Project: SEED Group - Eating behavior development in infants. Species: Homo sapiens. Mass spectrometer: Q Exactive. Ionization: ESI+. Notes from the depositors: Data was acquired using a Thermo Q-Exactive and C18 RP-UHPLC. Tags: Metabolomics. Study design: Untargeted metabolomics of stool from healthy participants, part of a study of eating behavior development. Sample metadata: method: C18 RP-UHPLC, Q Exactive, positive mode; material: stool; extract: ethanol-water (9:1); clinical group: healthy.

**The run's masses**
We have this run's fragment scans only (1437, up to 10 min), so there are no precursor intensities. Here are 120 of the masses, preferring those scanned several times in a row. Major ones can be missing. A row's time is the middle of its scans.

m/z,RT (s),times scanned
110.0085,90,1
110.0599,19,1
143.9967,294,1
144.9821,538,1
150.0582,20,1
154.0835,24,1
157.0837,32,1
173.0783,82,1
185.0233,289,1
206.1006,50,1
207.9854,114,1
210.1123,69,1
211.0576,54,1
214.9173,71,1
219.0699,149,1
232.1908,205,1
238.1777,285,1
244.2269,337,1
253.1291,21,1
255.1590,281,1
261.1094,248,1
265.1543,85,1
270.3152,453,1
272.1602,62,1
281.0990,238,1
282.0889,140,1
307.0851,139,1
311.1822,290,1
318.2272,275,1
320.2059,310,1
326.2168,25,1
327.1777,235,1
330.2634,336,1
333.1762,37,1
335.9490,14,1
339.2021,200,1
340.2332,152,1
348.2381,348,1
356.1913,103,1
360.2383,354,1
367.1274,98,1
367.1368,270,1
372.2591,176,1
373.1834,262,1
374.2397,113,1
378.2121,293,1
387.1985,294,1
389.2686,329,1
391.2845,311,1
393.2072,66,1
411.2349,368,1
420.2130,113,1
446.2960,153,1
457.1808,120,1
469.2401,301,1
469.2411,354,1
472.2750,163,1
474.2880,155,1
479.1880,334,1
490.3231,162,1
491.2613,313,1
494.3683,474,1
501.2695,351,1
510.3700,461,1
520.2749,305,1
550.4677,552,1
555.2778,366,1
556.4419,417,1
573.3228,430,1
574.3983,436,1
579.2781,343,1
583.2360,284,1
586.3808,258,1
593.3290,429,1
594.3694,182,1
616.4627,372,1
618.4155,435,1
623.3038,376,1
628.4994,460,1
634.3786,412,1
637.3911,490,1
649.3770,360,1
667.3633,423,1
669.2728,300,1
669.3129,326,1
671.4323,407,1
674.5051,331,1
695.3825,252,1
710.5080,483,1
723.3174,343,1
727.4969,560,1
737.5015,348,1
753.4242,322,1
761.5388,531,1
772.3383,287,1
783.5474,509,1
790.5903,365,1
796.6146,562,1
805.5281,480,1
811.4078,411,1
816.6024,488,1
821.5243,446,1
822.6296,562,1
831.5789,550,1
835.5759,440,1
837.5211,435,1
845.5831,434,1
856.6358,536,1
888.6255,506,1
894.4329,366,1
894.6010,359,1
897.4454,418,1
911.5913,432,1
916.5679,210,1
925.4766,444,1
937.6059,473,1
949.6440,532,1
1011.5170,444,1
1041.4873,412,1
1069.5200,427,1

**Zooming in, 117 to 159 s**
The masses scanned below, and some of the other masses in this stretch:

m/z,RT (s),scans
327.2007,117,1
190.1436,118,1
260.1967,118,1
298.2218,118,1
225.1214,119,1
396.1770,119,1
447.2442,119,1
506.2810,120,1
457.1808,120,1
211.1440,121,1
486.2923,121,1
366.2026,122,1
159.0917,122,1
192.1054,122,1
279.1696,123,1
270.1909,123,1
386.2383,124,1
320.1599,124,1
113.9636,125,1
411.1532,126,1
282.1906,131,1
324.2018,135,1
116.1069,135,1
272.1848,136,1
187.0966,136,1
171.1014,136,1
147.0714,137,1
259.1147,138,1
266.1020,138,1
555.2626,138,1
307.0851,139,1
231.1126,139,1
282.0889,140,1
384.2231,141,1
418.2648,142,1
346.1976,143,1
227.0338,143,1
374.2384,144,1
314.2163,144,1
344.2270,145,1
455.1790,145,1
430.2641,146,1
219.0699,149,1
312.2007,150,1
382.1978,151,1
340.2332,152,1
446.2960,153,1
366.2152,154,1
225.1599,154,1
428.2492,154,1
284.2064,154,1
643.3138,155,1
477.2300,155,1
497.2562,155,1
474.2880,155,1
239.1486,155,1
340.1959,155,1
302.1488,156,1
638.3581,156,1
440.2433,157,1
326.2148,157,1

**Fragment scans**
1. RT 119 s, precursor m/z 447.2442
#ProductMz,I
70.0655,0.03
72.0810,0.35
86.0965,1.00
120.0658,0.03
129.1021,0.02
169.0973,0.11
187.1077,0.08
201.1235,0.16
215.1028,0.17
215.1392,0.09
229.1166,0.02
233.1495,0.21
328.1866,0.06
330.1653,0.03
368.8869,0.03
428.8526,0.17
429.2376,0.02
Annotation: C19H35N4O8+; most likely C19H34N4O8 as [M+H]+. No structure assigned.
Peaks: 328.1866 C15H26N3O5+ loss of C4H9NO3; 233.1495 C10H21N2O4+; 215.1392 C10H19N2O3+; 215.1028 C9H15N2O4+; 201.1235 C9H17N2O3+; 187.1077 C8H15N2O3+; 169.0973 C8H13N2O2+; 86.0965 C5H12N+; 72.0810 C4H10N+

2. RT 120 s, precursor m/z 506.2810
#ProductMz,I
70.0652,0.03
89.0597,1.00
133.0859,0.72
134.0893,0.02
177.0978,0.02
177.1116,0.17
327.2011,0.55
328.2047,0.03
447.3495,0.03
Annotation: C20H44NO13+; most likely C20H40O13 as [M+NH4]+. No structure assigned.
Peaks: 327.2011 C14H31O8+ loss of C6H13NO5; 177.1116 C8H17O4+; 89.0597 C4H9O2+
Chance of each structure for C20H40O13 [M+NH4]+: OCCOCCOCCOCCOCCOCCOCCOC1OC(CO)C(O)C(O)C1O (in silico) (20%); other (80%)

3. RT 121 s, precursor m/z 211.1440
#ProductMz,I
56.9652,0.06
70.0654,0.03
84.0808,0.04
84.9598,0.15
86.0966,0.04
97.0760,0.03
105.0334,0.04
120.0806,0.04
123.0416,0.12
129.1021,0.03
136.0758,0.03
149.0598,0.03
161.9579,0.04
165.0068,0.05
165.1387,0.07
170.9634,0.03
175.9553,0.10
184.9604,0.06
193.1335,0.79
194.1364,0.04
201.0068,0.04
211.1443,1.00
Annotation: Composition C11H19N2O2+; not identified further. Possibly formed in the source.
Peaks: 211.1443 precursor; 193.1335 C11H17N2O+ loss of H2O; 165.1387 C10H17N2+ loss of CH2O2; 120.0806 C8H10N+ loss of C3H9NO2; 105.0334 C7H5O+; 86.0966 C5H12N+ loss of C6H7NO2; 84.0808 C5H10N+ loss of C6H9NO2

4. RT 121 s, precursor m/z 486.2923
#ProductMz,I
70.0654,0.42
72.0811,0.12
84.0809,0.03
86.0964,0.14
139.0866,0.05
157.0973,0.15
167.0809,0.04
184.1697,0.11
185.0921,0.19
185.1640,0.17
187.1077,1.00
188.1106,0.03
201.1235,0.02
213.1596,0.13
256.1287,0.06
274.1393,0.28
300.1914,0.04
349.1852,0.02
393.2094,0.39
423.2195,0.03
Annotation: C22H40N5O7+; most likely C22H39N5O7 as [M+H]+. No structure assigned.
Peaks: 274.1393 C11H20N3O5+; 256.1287 C11H18N3O4+; 213.1596 C11H21N2O2+; 187.1077 C8H15N2O3+; 185.1640 C10H21N2O+; 185.0921 C8H13N2O3+; 184.1697 C11H22NO+; 167.0809 C8H11N2O2+; 157.0973 C7H13N2O2+; 139.0866 C7H11N2O+; 86.0964 C5H12N+; 72.0811 C4H10N+; 70.0654 C4H8N+
Chance of each structure for C22H39N5O7 [M+H]+: CC(C)CC(NC(=O)C(N)C(C)C)C(=O)NC(CO)C(=O)N1CCCC1C(=O)NC(C)C(=O)O (11%); CCC(C)C(NC(=O)C(N)C(C)C)C(=O)NC(CO)C(=O)N1CCCC1C(=O)NC(C)C(=O)O (in silico) (3%); other (86%)

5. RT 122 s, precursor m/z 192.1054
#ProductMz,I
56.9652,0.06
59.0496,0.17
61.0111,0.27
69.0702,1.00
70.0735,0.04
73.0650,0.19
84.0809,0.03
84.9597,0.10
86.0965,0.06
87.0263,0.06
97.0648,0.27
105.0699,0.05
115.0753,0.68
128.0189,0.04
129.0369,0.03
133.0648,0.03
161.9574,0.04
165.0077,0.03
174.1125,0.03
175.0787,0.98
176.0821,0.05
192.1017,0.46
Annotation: Composition C8H18NO2S+; not identified further.
Peaks: 175.0787 C8H15O2S+ loss of NH3; 115.0753 C6H11O2+ loss of C2H7NS; 105.0699 C8H9+; 97.0648 C6H9O+; 87.0263 C4H7S+ loss of C4H11NO2; 86.0965 C5H12N+ loss of C3H6O2S; 73.0650 C4H9O+ loss of C4H9NOS; 69.0702 C5H9+ loss of C3H9NO2S; 61.0111 C2H5S+ loss of C6H13NO2; 59.0496 C3H7O+ loss of C5H11NOS

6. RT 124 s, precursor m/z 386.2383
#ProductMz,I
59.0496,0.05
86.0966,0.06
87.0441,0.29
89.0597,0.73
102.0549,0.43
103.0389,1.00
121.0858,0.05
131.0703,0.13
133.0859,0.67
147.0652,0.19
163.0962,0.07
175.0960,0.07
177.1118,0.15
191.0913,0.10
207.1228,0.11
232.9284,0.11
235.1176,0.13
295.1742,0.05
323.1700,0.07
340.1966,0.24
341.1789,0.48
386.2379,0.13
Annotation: Composition C16H36NO9+; not identified further.
Peaks: 386.2379 precursor; 340.1966 C14H30NO8+ loss of C2H6O; 323.1700 C14H27O8+; 295.1742 C13H27O7+ loss of C3H9NO2; 207.1228 C9H19O5+ loss of C7H17NO4; 191.0913 C8H15O5+; 177.1118 C8H17O4+; 175.0960 C8H15O4+; 163.0962 C7H15O4+; 147.0652 C6H11O4+; 131.0703 C6H11O3+; 121.0858 C5H13O3+; 103.0389 C4H7O3+; 89.0597 C4H9O2+; 87.0441 C4H7O2+; 59.0496 C3H7O+

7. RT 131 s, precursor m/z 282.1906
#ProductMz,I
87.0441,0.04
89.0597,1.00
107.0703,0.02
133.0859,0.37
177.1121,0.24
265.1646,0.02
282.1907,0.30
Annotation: Composition C12H28NO6+; not identified further. Class: Organooxygen compounds.
Peaks: 282.1907 precursor; 177.1121 C8H17O4+ loss of C4H11NO2; 89.0597 C4H9O2+ loss of C8H19NO4; 87.0441 C4H7O2+

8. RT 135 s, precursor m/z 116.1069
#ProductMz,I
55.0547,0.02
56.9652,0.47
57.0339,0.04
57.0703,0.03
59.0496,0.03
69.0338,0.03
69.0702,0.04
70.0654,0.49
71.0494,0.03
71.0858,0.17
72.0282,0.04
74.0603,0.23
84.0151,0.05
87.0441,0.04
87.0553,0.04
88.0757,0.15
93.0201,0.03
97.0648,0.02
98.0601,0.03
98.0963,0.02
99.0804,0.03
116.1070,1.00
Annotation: Composition C6H14NO+; not identified further.
Peaks: 116.1070 precursor; 99.0804 C6H11O+ loss of NH3; 88.0757 C4H10NO+ loss of C2H4; 74.0603 C3H8NO+ loss of C3H6; 71.0858 C5H11+ loss of CH3NO; 71.0494 C4H7O+ loss of C2H7N; 70.0654 C4H8N+ loss of C2H6O; 69.0702 C5H9+ loss of CH5NO; 59.0496 C3H7O+ loss of C3H7N; 57.0703 C4H9+ loss of C2H5NO; 57.0339 C3H5O+ loss of C3H9N; 55.0547 C4H7+ loss of C2H7NO

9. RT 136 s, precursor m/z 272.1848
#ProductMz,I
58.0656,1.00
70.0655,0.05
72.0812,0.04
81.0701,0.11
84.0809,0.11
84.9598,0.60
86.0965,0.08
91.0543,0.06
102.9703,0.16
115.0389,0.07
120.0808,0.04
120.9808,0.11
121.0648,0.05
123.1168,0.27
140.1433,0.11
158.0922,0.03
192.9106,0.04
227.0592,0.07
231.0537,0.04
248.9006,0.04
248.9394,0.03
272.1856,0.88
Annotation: C14H26NO4+; most likely C14H25NO4 as [M+H]+. No structure assigned.
Peaks: 272.1856 precursor; 140.1433 C9H18N+ loss of C5H8O4; 123.1168 C9H15+ loss of C5H11NO4; 121.0648 C8H9O+; 115.0389 C5H7O3+ loss of C9H19NO; 91.0543 C7H7+; 86.0965 C5H12N+ loss of C9H14O4; 84.0809 C5H10N+ loss of C9H16O4; 81.0701 C6H9+ loss of C8H17NO4; 70.0655 C4H8N+; 58.0656 C3H8N+
Chance of each structure for C14H25NO4 [M+H]+: CC1(C)CC(OC(=O)CCCC(=O)O)CC(C)(C)N1 (44%); COC(=O)CCC(=O)OC1CC(C)(C)NC(C)(C)C1 (19%); CC(CC(=O)OC1CC(C)(C)NC(C)(C)C1)C(=O)O (5%); other (32%)

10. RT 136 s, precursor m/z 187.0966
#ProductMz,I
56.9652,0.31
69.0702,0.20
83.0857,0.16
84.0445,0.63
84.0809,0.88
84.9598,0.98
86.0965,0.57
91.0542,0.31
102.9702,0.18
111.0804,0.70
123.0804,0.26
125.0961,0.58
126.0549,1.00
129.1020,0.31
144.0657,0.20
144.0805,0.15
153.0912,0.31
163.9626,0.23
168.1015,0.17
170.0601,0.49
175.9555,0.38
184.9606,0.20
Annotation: Neutral losses: CH2O2 + H2O to 123.0804. By mass alone: 144.0805 C10H10N+, 144.0657 C6H10NO3+, 126.0549 C6H8NO2+, 125.0961 C8H13O+, 123.0804 C8H11O+, 111.0804 C7H11O+, 84.0809 C5H10N+, 83.0857 C6H11+, 69.0702 C5H9+. Possible markers: 84.0809 (lysine or pipecolate immonium). Formula: undetermined. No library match.

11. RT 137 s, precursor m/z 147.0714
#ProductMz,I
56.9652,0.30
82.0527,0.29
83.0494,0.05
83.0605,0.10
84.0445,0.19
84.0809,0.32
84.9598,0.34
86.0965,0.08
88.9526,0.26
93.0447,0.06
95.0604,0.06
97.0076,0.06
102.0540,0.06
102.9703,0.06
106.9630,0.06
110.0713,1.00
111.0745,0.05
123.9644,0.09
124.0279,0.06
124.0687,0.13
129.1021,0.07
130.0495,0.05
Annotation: By mass alone: 86.0965 C5H12N+, 84.0809 C5H10N+, 83.0605 C4H7N2+. Possible markers: 84.0809 (lysine or pipecolate immonium). Formula: undetermined. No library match.

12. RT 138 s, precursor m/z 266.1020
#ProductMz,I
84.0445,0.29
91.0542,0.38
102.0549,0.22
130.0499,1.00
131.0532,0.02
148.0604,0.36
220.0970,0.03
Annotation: Level 2: N-Phenylacetylglutamic acid | C13H15NO5 | [M+H]+ | O=C(O)C(CCC(=O)O)NC(=O)Cc1ccccc1.
Peaks: 220.0970 C12H14NO3+ loss of CH2O2; 148.0604 C5H10NO4+ loss of C8H6O; 130.0499 C5H8NO3+ loss of C8H8O2; 102.0549 C4H8NO2+ loss of C9H8O3; 91.0542 C7H7+ benzyl/tropylium; 84.0445 C4H6NO+ loss of C9H10O4

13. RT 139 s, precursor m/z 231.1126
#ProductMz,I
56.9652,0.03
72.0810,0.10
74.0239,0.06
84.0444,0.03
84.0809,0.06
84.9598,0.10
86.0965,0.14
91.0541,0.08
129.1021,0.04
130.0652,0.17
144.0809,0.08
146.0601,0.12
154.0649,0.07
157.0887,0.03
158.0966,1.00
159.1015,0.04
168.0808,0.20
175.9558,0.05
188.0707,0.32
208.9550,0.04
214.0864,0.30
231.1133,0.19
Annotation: Tentative: Tetrahydroharman-3-carboxylic acid (C13H14N2O2, [M+H]+), CC1NC(C(=O)O)Cc2c1[nH]c1ccccc21, or a close isomer.
Peaks: 231.1133 precursor; 214.0864 C13H12NO2+ loss of NH3; 188.0707 C11H10NO2+ loss of C2H5N; 168.0808 C12H10N+ loss of CH5NO2; 158.0966 C11H12N+ loss of C2H3NO2; 154.0649 C11H8N+ loss of C2H7NO2; 146.0601 C9H8NO+ loss of C4H7NO; 144.0809 C10H10N+ loss of C3H5NO2; 130.0652 C9H8N+ loss of C4H7NO2; 74.0239 C2H4NO2+ loss of C11H11N

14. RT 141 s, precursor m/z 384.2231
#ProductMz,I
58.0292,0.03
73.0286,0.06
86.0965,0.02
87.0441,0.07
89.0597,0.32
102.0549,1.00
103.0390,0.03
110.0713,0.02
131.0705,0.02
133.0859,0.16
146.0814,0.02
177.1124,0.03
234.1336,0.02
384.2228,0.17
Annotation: C16H34NO9+; most likely C16H33NO9 as [M+H]+. No structure assigned. Class: Carboxylic acids and derivatives.
Peaks: 384.2228 precursor; 102.0549 C4H8NO2+; 89.0597 C4H9O2+; 87.0441 C4H7O2+; 73.0286 C3H5O2+
Chance of each structure for C16H33NO9 [M+H]+: CNC(=O)OCCOCCOCCOCCOCCOCCOCCO (24%); NC(=O)COCCOCCOCCOCCOCCOCCOCCO (in silico) (12%); other (64%)

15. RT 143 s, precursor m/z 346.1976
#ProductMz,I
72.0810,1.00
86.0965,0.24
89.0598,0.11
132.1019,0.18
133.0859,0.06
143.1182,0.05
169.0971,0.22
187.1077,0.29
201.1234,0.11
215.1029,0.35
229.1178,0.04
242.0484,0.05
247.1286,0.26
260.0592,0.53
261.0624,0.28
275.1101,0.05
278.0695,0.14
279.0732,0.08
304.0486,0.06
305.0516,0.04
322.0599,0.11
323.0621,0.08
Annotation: C15H28N3O6+; most likely C15H27N3O6 as [M+H]+. No structure assigned.
Peaks: 247.1286 C10H19N2O5+ loss of C5H9NO; 229.1178 C10H17N2O4+ loss of C5H11NO2; 215.1029 C9H15N2O4+ loss of C6H13NO2; 201.1234 C9H17N2O3+ loss of C6H11NO3; 187.1077 C8H15N2O3+ loss of C7H13NO3; 169.0971 C8H13N2O2+ loss of C7H15NO4; 143.1182 C7H15N2O+; 132.1019 C6H14NO2+; 89.0598 C4H9O2+; 86.0965 C5H12N+; 72.0810 C4H10N+
Chance of each structure for C15H27N3O6 [M+H]+: Val-Asp-Ile, CCC(C)C(NC(=O)C(CC(=O)O)NC(=O)C(N)C(C)C)C(=O)O (9%); Val-Asp-Leu, CC(C)CC(NC(=O)C(CC(=O)O)NC(=O)C(N)C(C)C)C(=O)O (7%); other (84%)

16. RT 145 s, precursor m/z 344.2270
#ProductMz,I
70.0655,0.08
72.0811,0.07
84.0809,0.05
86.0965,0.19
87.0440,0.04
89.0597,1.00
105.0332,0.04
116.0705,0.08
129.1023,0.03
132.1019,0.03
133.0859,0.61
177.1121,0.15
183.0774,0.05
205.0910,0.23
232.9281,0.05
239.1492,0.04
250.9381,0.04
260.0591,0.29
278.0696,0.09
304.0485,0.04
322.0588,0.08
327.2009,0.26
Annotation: [M+NH4]+ of C14H30O8: heptaethylene glycol, OCCOCCOCCOCCOCCOCCOCCO, or an isomer much like it. Class: Organooxygen compounds.
Peaks: 327.2009 C14H31O8+ loss of NH3; 177.1121 C8H17O4+; 89.0597 C4H9O2+
Chance of each structure for C14H30O8 [M+NH4]+: heptaethylene glycol, OCCOCCOCCOCCOCCOCCOCCO (47%); other (53%)

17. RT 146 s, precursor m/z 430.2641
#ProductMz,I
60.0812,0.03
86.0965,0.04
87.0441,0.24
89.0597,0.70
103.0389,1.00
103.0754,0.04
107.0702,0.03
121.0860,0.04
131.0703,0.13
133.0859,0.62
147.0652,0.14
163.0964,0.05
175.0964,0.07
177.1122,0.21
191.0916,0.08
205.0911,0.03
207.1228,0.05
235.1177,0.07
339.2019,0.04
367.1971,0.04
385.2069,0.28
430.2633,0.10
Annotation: C18H40NO10+; most likely C18H36O10 as [M+NH4]+. No structure assigned.
Peaks: 430.2633 precursor; 385.2069 C16H33O10+ loss of C2H7N; 367.1971 C16H31O9+; 339.2019 C15H31O8+ loss of C3H9NO2; 235.1177 C10H19O6+; 207.1228 C9H19O5+; 191.0916 C8H15O5+; 177.1122 C8H17O4+; 175.0964 C8H15O4+; 163.0964 C7H15O4+; 147.0652 C6H11O4+; 131.0703 C6H11O3+; 103.0389 C4H7O3+; 89.0597 C4H9O2+; 87.0441 C4H7O2+
Chance of each structure for C18H36O10 [M+NH4]+: CCOC(=O)COCCOCCOCCOCCOCCOCCOCCO (35%); COC(=O)CCOCCOCCOCCOCCOCCOCCOCCO (13%); other (52%)

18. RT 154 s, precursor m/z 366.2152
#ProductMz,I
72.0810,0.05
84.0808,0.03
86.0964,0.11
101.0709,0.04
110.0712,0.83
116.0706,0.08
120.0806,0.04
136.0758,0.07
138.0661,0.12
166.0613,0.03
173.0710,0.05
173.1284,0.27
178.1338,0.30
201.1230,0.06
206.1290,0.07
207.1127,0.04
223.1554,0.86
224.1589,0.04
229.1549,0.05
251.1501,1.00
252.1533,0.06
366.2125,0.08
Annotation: C17H28N5O4+; most likely C17H27N5O4 as [M+H]+. No structure assigned.
Peaks: 366.2125 precursor; 251.1501 C12H19N4O2+ loss of C5H9NO2; 229.1549 C11H21N2O3+ loss of C6H7N3O; 223.1554 C11H19N4O+ loss of C6H9NO3; 207.1127 C11H15N2O2+ loss of C6H13N3O2; 206.1290 C11H16N3O+ loss of C6H12N2O3; 201.1230 C9H17N2O3+ loss of C8H11N3O; 178.1338 C10H16N3+ loss of C7H12N2O4; 173.1284 C8H17N2O2+ loss of C9H11N3O2; 173.0710 C10H9N2O+ loss of C7H19N3O3; 138.0661 C6H8N3O+; 136.0758 C8H10NO+; 116.0706 C5H10NO2+; 110.0712 C5H8N3+; 86.0964 C5H12N+; 72.0810 C4H10N+
Chance of each structure for C17H27N5O4 [M+H]+: CC(C)CC(NC(=O)C(N)Cc1cnc[nH]1)C(=O)N1CCCC1C(=O)O (44%); CCC(C)C(NC(=O)C(N)Cc1cnc[nH]1)C(=O)N1CCCC1C(=O)O (16%); other (40%)

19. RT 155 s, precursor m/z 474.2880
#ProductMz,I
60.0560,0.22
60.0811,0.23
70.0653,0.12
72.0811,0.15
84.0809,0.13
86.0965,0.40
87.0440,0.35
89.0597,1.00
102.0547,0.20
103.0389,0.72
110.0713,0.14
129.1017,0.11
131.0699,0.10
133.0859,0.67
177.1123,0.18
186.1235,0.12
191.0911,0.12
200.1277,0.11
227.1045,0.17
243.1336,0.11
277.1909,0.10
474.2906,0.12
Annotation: Composition C20H44NO11+; not identified further.
Peaks: 474.2906 precursor; 200.1277 C10H18NO3+; 191.0911 C8H15O5+; 177.1123 C8H17O4+; 131.0699 C6H11O3+; 103.0389 C4H7O3+; 89.0597 C4H9O2+; 87.0440 C4H7O2+

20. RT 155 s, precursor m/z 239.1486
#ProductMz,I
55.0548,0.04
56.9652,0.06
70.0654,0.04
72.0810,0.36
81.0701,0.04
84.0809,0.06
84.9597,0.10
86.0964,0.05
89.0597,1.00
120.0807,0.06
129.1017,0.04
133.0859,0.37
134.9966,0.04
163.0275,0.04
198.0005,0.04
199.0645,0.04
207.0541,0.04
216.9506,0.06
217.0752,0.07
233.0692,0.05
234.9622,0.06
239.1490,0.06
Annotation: Composition C10H23O6+; not identified further. Possibly formed in the source.
Peaks: 239.1490 precursor; 89.0597 C4H9O2+ loss of C6H14O4; 55.0548 C4H7+

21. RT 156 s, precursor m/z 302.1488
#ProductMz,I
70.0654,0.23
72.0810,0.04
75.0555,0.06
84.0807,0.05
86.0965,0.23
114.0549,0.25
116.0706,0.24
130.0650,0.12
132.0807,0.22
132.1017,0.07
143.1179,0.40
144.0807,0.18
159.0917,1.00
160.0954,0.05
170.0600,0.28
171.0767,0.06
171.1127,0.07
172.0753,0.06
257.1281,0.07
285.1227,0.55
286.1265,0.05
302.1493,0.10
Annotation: Tentative: trp-pro (C16H19N3O3, [M+H]+), NC(Cc1c[nH]c2ccccc12)C(=O)N1CCCC1C(=O)O, or a close isomer.
Peaks: 302.1493 precursor; 285.1227 C16H17N2O3+ loss of NH3; 257.1281 C15H17N2O2+ loss of CH3NO; 170.0600 C11H8NO+ loss of C5H12N2O2; 159.0917 C10H11N2+ loss of C6H9NO3; 144.0807 C10H10N+ loss of C6H10N2O3; 132.0807 C9H10N+ loss of C7H10N2O3

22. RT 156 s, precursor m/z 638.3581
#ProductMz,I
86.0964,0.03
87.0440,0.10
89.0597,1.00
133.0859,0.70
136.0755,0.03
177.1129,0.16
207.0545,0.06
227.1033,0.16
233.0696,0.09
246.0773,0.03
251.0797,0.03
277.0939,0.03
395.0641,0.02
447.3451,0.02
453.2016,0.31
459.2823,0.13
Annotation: C26H56NO16+; most likely C26H52O16 as [M+NH4]+. No structure assigned.
Peaks: 459.2823 C23H41NO8+•; 177.1129 C8H17O4+; 89.0597 C4H9O2+; 87.0440 C4H7O2+
Chance of each structure for C26H52O16 [M+NH4]+: OCCOCCOCCOCCOCCOCCOCCOCCOCCOCCOC1OC(CO)C(O)C(O)C1O (in silico) (18%); OCCOCCOCCOCCOCCOCCOCCOCCOCCOCCOCC1OC(O)C(O)C(O)C1O (4%); other (78%)

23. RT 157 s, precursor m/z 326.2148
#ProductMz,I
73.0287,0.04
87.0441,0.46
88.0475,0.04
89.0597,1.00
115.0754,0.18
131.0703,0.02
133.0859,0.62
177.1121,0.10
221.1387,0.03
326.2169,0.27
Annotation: C14H32NO7+; most likely C14H28O7 as [M+NH4]+. No structure assigned.
Peaks: 326.2169 precursor; 177.1121 C8H17O4+ loss of C6H15NO3; 115.0754 C6H11O2+; 89.0597 C4H9O2+; 87.0441 C4H7O2+; 73.0287 C3H5O2+
Chance of each structure: 21-Crown-7, C1COCCOCCOCCOCCOCCOCCO1 as [M+NH4]+ (45%); C=COCCOCCOCCOCCOCCOCCO as [M+NH4]+ (12%); 2-methyl-1,3,6,9,12,15,18-heptaoxacycloicosane, CC1OCCOCCOCCOCCOCCOCCO1 as [M+NH4]+ (7%); NCCOCCOCCOCCOCCOCCOCCO as [M+H]+ (3%); other (33%)

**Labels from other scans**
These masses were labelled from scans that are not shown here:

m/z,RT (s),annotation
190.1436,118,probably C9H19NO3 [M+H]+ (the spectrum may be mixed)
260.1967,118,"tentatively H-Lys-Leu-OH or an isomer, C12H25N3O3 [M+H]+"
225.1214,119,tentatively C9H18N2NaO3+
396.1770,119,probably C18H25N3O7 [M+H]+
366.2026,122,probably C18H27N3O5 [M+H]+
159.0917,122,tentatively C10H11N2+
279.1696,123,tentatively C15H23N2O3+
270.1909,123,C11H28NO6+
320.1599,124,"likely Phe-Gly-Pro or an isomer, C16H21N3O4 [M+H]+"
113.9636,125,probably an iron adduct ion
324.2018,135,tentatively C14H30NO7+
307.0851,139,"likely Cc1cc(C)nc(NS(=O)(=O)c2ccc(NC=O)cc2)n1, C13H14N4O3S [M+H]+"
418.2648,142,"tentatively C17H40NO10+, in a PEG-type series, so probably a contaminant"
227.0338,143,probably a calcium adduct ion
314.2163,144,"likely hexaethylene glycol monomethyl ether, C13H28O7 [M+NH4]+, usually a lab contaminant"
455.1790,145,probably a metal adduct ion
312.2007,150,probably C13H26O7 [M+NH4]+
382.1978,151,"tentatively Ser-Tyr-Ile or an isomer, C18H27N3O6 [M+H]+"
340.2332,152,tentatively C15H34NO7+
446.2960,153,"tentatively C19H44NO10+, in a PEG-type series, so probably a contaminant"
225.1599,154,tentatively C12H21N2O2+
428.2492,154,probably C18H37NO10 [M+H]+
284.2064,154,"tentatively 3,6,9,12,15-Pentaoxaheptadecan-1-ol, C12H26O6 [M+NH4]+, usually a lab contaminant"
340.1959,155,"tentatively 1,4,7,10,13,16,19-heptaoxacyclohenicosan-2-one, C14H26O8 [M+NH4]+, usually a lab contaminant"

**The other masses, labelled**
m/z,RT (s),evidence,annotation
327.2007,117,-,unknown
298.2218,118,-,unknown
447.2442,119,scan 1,probably C19H34N4O8 [M+H]+
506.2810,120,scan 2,probably C20H40O13 [M+NH4]+
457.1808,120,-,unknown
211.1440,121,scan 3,C11H19N2O2+
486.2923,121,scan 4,probably C22H39N5O7 [M+H]+
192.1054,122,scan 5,C8H18NO2S+
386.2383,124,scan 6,C16H36NO9+
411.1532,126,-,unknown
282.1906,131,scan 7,C12H28NO6+
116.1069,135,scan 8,C6H14NO+
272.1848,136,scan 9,probably C14H25NO4 [M+H]+
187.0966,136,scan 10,unknown
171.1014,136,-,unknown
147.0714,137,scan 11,unknown
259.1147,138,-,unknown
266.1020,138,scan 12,"putatively N-Phenylacetylglutamic acid, C13H15NO5 [M+H]+"
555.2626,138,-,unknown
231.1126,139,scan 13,"tentatively Tetrahydroharman-3-carboxylic acid or an isomer, C13H14N2O2 [M+H]+"
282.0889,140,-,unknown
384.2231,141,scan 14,probably C16H33NO9 [M+H]+
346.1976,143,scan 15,probably C15H27N3O6 [M+H]+
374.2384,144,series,"likely an ethoxylated polymer, in a series with steps of C2H4O"
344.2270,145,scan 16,"heptaethylene glycol or an isomer, C14H30O8 [M+NH4]+, usually a lab contaminant"
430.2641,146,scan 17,probably C18H36O10 [M+NH4]+
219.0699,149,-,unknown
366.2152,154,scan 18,probably C17H27N5O4 [M+H]+
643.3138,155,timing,probably [M+Na]+ of the molecule that gives 638.3581 (C26H52O16)
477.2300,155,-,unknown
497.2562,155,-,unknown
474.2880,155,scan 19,C20H44NO11+
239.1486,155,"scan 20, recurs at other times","C10H23O6+ (perhaps background, or a peak's tail)"
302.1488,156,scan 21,"tentatively trp-pro or an isomer, C16H19N3O3 [M+H]+"
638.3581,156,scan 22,probably C26H52O16 [M+NH4]+
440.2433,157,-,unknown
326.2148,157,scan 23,probably C14H28O7 [M+NH4]+

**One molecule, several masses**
- At 156 s, 2 masses probably come from one molecule, C26H52O16: 638.3581 [M+NH4]+ and 643.3138 [M+Na]+.